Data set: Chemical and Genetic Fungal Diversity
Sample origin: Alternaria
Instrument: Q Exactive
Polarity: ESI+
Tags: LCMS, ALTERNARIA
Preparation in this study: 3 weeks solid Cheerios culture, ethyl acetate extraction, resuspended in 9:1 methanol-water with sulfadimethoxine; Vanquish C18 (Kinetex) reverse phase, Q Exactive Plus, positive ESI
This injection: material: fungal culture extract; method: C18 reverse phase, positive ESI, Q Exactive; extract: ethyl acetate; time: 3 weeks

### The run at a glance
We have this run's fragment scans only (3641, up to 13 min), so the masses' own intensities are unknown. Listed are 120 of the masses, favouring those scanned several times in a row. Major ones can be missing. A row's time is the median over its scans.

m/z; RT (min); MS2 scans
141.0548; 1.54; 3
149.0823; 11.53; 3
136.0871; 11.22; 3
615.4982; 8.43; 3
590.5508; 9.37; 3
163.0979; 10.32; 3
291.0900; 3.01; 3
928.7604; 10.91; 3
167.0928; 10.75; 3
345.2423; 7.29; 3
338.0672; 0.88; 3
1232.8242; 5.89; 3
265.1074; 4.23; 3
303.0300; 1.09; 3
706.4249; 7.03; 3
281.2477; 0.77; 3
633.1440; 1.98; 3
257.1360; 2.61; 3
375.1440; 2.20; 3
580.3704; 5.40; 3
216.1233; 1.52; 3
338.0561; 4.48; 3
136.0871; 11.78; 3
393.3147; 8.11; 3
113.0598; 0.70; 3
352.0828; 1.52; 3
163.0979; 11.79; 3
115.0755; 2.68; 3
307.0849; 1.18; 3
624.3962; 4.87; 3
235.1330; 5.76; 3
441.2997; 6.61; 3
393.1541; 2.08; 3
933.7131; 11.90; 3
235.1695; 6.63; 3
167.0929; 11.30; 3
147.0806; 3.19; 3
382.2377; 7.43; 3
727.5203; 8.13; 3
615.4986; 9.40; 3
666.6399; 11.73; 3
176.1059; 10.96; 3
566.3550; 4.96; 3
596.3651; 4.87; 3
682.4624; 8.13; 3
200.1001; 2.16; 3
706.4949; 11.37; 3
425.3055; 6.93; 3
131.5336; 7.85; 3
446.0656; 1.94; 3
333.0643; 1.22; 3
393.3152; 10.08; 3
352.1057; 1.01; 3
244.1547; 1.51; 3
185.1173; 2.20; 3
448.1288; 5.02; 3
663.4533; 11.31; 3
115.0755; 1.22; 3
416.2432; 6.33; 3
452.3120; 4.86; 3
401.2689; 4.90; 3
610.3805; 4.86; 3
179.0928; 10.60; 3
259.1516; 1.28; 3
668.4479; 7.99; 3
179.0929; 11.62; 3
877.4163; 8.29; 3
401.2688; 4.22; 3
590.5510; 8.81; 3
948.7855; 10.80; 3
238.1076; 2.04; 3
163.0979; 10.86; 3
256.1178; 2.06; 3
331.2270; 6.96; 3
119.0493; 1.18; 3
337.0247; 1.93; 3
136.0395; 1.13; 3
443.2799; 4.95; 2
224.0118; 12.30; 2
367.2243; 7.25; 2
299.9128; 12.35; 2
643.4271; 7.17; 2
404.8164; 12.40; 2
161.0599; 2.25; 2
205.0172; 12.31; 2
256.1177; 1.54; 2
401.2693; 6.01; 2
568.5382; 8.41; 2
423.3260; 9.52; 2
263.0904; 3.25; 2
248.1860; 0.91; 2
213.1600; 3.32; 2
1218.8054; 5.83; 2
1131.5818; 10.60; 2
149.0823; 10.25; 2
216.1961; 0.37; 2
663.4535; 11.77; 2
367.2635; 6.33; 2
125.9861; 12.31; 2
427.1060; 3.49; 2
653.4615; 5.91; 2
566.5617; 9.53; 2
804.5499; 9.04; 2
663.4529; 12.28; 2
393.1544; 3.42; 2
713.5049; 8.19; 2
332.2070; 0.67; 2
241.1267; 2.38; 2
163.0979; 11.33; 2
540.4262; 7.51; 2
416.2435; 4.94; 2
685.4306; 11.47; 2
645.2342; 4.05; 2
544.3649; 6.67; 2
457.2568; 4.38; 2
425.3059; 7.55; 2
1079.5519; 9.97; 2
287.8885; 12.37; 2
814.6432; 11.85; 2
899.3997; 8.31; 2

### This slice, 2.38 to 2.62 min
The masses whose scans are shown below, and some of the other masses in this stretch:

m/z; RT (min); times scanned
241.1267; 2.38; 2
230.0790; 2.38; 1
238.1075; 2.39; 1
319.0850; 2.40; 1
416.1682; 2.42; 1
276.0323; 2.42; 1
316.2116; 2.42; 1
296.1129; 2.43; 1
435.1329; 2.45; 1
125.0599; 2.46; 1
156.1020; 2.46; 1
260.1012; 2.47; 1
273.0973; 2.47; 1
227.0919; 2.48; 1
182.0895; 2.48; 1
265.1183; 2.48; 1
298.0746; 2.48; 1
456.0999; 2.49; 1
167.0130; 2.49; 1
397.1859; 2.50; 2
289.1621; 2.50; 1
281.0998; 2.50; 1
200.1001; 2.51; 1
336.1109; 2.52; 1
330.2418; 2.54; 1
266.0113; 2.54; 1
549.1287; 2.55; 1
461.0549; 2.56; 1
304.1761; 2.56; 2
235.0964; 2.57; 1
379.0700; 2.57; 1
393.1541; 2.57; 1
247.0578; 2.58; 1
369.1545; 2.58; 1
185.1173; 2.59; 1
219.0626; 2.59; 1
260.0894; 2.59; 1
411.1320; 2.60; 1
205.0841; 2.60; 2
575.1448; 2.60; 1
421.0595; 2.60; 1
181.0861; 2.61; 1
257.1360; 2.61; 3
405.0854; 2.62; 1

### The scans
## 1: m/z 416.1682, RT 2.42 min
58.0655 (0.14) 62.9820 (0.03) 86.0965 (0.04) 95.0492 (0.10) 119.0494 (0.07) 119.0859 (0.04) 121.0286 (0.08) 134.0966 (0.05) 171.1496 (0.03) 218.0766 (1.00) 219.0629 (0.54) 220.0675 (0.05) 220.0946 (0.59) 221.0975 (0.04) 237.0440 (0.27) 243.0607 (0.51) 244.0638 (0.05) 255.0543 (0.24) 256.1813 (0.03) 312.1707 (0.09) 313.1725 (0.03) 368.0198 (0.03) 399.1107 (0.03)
Small ions: 134.0966 C9H12N+, 95.0492 C6H7O+, 58.0655 C3H8N+.

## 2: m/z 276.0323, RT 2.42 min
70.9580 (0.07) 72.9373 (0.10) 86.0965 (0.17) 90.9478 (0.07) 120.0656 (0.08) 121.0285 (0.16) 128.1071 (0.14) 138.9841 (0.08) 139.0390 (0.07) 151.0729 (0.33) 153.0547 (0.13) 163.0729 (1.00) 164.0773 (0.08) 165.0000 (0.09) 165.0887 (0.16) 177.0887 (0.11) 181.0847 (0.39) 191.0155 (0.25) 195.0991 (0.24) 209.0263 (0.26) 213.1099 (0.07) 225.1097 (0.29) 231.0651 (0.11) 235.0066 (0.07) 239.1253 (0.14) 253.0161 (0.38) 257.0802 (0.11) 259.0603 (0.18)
Probably not a sample metabolite as such: calcium adduct ion, CaC7H14N3O4S+. (p = 0.57)

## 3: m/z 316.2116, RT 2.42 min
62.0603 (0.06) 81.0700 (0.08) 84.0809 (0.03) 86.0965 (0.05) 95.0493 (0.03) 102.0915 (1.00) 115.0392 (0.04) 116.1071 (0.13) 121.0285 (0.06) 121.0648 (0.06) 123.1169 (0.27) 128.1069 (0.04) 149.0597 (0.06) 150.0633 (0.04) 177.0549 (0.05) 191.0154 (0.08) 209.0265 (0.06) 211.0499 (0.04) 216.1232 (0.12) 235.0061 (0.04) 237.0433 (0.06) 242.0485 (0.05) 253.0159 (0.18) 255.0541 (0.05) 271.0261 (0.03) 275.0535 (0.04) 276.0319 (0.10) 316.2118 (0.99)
Tentatively COC(=O)CCC(=O)OCCN1C(C)(C)CC(O)CC1(C)C or a related isomer (C16H29NO5, [M+H]+). (p = 0.52).
Candidates for C16H29NO5 [M+H]+, with the chance of each: COC(=O)CCC(=O)OCCN1C(C)(C)CC(O)CC1(C)C (0.19); C=C(CC(=O)OC)OOCCN1C(C)(C)CC(O)CC1(C)C (0.06); COC(=O)CCC(=O)OCCN1C(C)(C)CCC(O)C1(C)C (0.05); COC(=O)CCC(=O)OC1CC(C)(C)N(CCO)C(C)(C)C1 (in silico) (0.03); something else (0.67)
Assigned peaks: 62.0603 C2H8NO+; 81.0700 C6H9+; 86.0965 C5H12N+; 102.0915 C5H12NO+; 116.1071 C6H14NO+; 121.0285 C7H5O2+; 121.0648 C8H9O+; 123.1169 C9H15+; 128.1069 C7H14NO+; 149.0597 C9H9O2+; 216.1232 C10H18NO4+; 316.2118 C16H30NO5+ precursor

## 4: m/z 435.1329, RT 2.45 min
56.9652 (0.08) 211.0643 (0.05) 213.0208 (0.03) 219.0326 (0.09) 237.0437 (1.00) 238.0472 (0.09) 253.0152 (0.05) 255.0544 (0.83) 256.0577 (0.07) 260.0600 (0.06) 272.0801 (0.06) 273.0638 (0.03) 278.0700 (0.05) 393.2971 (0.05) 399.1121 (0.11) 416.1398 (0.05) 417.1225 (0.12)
Precursor loses H2O to 417.1225, 2 H2O to 399.1121. Tentative formulas, best first: C19H23N4O6S+, score 0.43.

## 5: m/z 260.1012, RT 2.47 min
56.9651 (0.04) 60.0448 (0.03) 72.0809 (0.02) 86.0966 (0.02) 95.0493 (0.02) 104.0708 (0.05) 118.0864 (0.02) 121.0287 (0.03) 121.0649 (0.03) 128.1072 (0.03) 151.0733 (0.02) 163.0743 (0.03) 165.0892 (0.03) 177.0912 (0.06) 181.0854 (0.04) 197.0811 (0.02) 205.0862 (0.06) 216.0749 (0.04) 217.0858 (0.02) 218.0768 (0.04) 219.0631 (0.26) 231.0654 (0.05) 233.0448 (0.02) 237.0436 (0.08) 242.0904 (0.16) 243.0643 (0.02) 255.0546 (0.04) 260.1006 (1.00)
Ion formula probably C11H15N3NaO3+. This ion alone may not settle the call.

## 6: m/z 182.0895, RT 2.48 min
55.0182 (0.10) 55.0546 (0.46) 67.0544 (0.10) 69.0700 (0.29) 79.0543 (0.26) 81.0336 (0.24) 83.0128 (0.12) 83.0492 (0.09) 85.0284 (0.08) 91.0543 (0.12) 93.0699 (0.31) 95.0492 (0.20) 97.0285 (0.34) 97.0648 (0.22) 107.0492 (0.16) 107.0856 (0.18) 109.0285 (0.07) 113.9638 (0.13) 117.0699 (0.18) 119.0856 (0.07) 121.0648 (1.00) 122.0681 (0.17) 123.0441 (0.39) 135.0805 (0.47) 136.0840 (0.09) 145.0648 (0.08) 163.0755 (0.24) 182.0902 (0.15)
Likely formula C10H12O3 ([M+H]+, ion C10H13O3+). The selected precursor is its M+1 isotope peak. (p = 0.72)

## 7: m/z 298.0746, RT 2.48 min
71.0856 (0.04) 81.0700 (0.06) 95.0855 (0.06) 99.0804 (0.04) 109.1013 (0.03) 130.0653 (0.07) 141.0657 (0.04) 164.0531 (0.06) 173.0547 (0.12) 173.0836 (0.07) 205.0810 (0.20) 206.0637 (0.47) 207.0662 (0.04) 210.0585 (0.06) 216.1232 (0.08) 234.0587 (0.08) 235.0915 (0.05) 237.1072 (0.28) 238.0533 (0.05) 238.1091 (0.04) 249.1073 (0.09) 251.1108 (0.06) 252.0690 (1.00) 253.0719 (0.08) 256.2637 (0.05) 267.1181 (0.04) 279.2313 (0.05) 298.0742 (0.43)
Likely formula C13H15NO5S ([M+H]+, ion C13H16NO5S+). (p = 0.89).
Assigned peaks: 71.0856 C5H11+; 81.0700 C6H9+; 95.0855 C7H11+; 99.0804 C6H11O+; 130.0653 C9H8N+; 164.0531 C9H10NS+; 206.0637 C11H12NOS+ loss of C2H4O4; 210.0585 C10H12NO2S+ loss of C3H4O3; 234.0587 C12H12NO2S+ loss of CH2O2 + H2O; 238.0533 C11H12NO3S+ loss of C2H4O2; 252.0690 C12H14NO3S+ loss of CH2O2; 298.0742 C13H16NO5S+ precursor

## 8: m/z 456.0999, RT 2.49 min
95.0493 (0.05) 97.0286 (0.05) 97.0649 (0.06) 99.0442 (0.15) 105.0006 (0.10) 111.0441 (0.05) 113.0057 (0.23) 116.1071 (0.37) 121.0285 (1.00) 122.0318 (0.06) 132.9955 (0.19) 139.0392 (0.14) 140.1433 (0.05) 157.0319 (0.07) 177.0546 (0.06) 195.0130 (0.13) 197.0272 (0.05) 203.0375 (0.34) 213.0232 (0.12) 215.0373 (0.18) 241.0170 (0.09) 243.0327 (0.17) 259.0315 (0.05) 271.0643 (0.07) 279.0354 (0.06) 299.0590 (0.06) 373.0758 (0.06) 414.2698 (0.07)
Small ions: 139.0392 C7H7O3+, 116.1071 C6H14NO+, 99.0442 C5H7O2+, 97.0649 C6H9O+, 95.0493 C6H7O+.

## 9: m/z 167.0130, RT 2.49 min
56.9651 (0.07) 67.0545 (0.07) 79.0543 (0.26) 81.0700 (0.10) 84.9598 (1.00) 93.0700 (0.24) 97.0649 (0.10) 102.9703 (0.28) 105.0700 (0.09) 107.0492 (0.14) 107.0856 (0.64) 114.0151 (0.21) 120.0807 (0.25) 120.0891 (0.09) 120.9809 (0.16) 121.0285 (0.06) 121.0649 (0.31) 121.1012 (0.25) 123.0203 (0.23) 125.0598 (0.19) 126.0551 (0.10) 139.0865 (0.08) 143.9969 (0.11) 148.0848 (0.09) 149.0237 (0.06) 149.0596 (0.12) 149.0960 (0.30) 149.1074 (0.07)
Likely inorganic or metal-containing ion. A better scan would help confirm this. (p = 0.78)

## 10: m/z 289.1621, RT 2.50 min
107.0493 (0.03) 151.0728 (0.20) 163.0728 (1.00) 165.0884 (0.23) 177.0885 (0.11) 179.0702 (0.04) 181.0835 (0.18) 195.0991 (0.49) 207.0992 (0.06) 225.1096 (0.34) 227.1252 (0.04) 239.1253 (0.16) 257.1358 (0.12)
Ion formula probably C10H21N6O4+. (p = 0.81).
Assigned peaks: 177.0885 C7H9N6+; 195.0991 C7H11N6O+; 207.0992 C8H11N6O+; 225.1096 C8H13N6O2+; 227.1252 C8H15N6O2+ loss of C2H6O2; 239.1253 C9H15N6O2+; 257.1358 C9H17N6O3+ loss of CH4O

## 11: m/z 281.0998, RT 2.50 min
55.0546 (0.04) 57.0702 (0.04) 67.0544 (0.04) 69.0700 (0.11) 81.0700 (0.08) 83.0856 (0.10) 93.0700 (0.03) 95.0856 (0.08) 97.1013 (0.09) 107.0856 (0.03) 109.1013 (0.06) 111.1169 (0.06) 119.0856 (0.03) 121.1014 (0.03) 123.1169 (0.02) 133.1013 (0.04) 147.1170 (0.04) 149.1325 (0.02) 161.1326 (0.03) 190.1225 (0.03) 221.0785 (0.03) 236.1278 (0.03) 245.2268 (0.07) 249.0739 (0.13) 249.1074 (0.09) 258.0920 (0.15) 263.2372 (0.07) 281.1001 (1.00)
Likely formula C12H18O6 ([M+Na]+, ion C12H18NaO6+). (p = 0.94).
Assigned peaks: 55.0546 C4H7+; 57.0702 C4H9+; 67.0544 C5H7+; 69.0700 C5H9+; 81.0700 C6H9+; 83.0856 C6H11+; 93.0700 C7H9+; 95.0856 C7H11+; 97.1013 C7H13+; 107.0856 C8H11+; 109.1013 C8H13+; 111.1169 C8H15+; 119.0856 C9H11+; 121.1014 C9H13+; 123.1169 C9H15+; 133.1013 C10H13+; 221.0785 C10H14NaO4+ loss of C2H4O2; 249.0739 C11H14NaO5+ loss of CH4O; 281.1001 C12H18NaO6+ precursor

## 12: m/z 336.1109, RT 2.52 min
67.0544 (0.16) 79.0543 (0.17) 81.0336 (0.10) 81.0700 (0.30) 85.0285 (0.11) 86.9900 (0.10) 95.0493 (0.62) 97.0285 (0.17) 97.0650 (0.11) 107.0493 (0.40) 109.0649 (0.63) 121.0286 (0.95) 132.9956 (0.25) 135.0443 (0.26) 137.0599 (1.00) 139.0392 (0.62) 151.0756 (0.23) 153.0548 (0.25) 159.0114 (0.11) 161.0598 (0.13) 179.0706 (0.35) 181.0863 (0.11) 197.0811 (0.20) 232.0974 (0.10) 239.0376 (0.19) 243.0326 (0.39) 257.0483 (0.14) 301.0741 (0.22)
Probably not a sample metabolite as such: calcium adduct ion, CaC15H22NO5+. (p = 0.53)

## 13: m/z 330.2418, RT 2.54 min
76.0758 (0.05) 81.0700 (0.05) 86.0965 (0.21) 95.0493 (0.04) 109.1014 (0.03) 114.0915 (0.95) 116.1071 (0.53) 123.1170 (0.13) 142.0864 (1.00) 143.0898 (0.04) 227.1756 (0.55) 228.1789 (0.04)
Small ions: 142.0864 C7H12NO2+, 123.1170 C9H15+, 116.1071 C6H14NO+, 114.0915 C6H12NO+, 86.0965 C5H12N+, 81.0700 C6H9+.

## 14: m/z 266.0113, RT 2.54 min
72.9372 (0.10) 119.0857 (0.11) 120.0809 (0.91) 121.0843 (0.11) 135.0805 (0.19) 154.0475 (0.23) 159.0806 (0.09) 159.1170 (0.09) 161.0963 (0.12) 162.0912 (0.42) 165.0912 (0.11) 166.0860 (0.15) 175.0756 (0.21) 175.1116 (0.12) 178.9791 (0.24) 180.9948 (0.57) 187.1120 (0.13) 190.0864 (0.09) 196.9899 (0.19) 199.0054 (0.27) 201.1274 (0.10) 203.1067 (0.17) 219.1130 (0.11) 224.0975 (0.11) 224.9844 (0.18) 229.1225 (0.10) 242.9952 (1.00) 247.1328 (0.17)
Probably not a sample metabolite as such: iron adduct ion, FeC10H12NO4+. (p = 0.75)

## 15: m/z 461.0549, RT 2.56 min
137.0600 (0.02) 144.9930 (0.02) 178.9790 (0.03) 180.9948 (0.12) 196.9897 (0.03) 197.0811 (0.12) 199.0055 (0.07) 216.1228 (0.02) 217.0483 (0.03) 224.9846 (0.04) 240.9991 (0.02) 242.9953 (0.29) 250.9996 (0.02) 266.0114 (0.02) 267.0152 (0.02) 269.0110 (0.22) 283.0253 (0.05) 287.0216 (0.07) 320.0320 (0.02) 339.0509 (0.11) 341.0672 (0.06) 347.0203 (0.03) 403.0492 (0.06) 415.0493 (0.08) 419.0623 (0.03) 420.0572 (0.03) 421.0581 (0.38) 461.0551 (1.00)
Precursor loses CH2O2 to 415.0493.

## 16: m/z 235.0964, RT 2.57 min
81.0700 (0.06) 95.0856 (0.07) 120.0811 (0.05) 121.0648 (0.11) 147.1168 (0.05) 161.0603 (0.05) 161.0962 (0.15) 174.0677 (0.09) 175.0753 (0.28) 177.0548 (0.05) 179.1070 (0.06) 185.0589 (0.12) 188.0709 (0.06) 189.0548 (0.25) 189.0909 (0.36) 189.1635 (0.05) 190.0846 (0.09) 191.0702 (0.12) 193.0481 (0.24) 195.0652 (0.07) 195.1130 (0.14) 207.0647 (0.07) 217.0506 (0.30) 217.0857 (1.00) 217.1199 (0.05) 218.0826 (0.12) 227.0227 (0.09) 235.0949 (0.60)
Precursor loses H2O to 217.0857, CH2O2 to 189.0909, C2H6O to 189.0548, C2H4O2 to 175.0753. Small ions: 147.1168 C11H15+, 121.0648 C8H9O+, 95.0856 C7H11+, 81.0700 C6H9+.

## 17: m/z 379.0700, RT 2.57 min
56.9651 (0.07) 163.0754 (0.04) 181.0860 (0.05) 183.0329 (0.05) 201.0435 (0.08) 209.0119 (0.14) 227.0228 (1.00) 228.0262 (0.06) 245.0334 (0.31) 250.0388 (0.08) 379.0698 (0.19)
Likely metal adduct ion. (p = 0.76)

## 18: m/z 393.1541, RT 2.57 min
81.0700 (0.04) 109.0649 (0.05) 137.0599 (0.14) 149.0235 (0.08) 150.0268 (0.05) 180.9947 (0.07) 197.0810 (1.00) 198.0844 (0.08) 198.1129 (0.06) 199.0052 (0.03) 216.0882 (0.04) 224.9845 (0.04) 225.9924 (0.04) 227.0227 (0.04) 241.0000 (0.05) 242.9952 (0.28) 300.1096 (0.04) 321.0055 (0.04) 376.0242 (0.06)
Ion formula probably C20H25O8+. (p = 0.86).
Assigned peaks: 109.0649 C7H9O+; 137.0599 C8H9O2+; 149.0235 C8H5O3+; 197.0810 C10H13O4+

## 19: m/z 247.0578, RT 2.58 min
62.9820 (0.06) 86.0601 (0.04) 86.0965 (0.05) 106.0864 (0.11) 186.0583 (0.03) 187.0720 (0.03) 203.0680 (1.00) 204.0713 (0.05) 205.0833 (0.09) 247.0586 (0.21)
Ion formula probably C11H12NaO5+. (p = 0.66).
Assigned peaks: 203.0680 C10H12NaO3+ loss of CO2; 247.0586 C11H12NaO5+ precursor

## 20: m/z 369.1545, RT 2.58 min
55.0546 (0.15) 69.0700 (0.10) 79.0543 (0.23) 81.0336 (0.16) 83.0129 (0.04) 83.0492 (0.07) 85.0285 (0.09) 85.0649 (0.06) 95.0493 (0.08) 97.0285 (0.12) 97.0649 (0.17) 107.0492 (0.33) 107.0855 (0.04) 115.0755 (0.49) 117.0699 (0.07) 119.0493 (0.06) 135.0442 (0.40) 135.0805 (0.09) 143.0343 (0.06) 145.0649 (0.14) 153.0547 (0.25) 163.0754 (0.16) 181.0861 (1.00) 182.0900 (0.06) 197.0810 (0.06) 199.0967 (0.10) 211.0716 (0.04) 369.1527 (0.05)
Likely formula C18H24O8 ([M+H]+, ion C18H25O8+). (p = 0.76).
Assigned peaks: 55.0546 C4H7+; 69.0700 C5H9+; 79.0543 C6H7+; 81.0336 C5H5O+; 83.0492 C5H7O+; 85.0285 C4H5O2+; 85.0649 C5H9O+; 95.0493 C6H7O+; 97.0285 C5H5O2+; 97.0649 C6H9O+; 107.0492 C7H7O+; 115.0755 C6H11O2+; 117.0699 C9H9+; 119.0493 C8H7O+; 135.0442 C8H7O2+; 135.0805 C9H11O+; 143.0343 C6H7O4+; 145.0649 C10H9O+; 153.0547 C8H9O3+; 163.0754 C10H11O2+; 181.0861 C10H13O3+; 197.0810 C10H13O4+; 199.0967 C10H15O4+; 369.1527 C18H25O8+ precursor

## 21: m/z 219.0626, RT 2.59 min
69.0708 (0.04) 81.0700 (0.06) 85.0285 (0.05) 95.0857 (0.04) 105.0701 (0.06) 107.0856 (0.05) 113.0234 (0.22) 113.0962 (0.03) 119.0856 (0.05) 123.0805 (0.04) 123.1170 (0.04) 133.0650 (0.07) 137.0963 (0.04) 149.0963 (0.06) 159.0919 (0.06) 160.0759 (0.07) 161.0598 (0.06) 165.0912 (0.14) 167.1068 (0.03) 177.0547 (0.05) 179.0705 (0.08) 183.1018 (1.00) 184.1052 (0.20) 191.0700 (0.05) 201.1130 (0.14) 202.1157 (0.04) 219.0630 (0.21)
Likely formula C10H12O4 ([M+Na]+, ion C10H12NaO4+). Much of the strong signal is not assigned to this ion.

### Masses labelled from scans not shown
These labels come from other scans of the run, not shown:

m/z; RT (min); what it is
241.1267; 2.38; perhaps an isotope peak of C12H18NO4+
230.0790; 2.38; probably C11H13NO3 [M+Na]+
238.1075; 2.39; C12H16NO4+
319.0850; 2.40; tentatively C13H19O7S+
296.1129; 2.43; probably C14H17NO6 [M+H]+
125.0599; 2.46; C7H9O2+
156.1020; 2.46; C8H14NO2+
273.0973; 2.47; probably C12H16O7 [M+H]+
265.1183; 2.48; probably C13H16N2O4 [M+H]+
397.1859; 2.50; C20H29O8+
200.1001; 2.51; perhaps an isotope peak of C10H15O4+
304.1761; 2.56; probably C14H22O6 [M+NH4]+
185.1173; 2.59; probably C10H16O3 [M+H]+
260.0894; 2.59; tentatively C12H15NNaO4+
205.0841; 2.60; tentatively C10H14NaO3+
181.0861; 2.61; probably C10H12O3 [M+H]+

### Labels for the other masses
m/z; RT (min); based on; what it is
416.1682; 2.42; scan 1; unknown
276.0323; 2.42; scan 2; probably a calcium adduct ion
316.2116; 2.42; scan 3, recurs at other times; tentatively COC(=O)CCC(=O)OCCN1C(C)(C)CC(O)CC1(C)C or an isomer, C16H29NO5 [M+H]+, usually a lab contaminant (perhaps background, or a peak's tail)
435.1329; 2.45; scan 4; unknown
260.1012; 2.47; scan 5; tentatively C11H15N3NaO3+
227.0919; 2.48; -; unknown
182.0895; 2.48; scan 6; perhaps an isotope peak of C10H13O3+
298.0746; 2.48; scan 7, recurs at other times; probably C13H15NO5S [M+H]+ (perhaps background, or a peak's tail)
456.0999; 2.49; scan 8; unknown
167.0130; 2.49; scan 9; probably an inorganic or metal-containing ion
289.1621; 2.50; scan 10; tentatively C10H21N6O4+
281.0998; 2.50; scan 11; probably C12H18O6 [M+Na]+
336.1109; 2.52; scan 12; probably a calcium adduct ion
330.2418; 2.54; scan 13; unknown
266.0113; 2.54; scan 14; probably an iron adduct ion
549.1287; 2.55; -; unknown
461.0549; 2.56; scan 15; unknown
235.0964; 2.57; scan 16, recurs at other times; unknown (perhaps background, or a peak's tail)
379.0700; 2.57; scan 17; probably a metal adduct ion
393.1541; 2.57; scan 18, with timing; probably [2M+H]+ of the molecule that gives 219.0626 (C10H12O4)
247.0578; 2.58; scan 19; tentatively C11H12NaO5+
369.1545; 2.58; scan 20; probably C18H24O8 [M+H]+
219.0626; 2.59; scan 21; probably C10H12O4 [M+Na]+ (the spectrum may be mixed)
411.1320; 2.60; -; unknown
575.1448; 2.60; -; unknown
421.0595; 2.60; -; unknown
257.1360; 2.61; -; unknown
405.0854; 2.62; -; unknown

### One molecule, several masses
- At 2.59 min, 2 masses probably come from one molecule, C10H12O4: 219.0626 [M+Na]+ and 393.1541 [2M+H]+.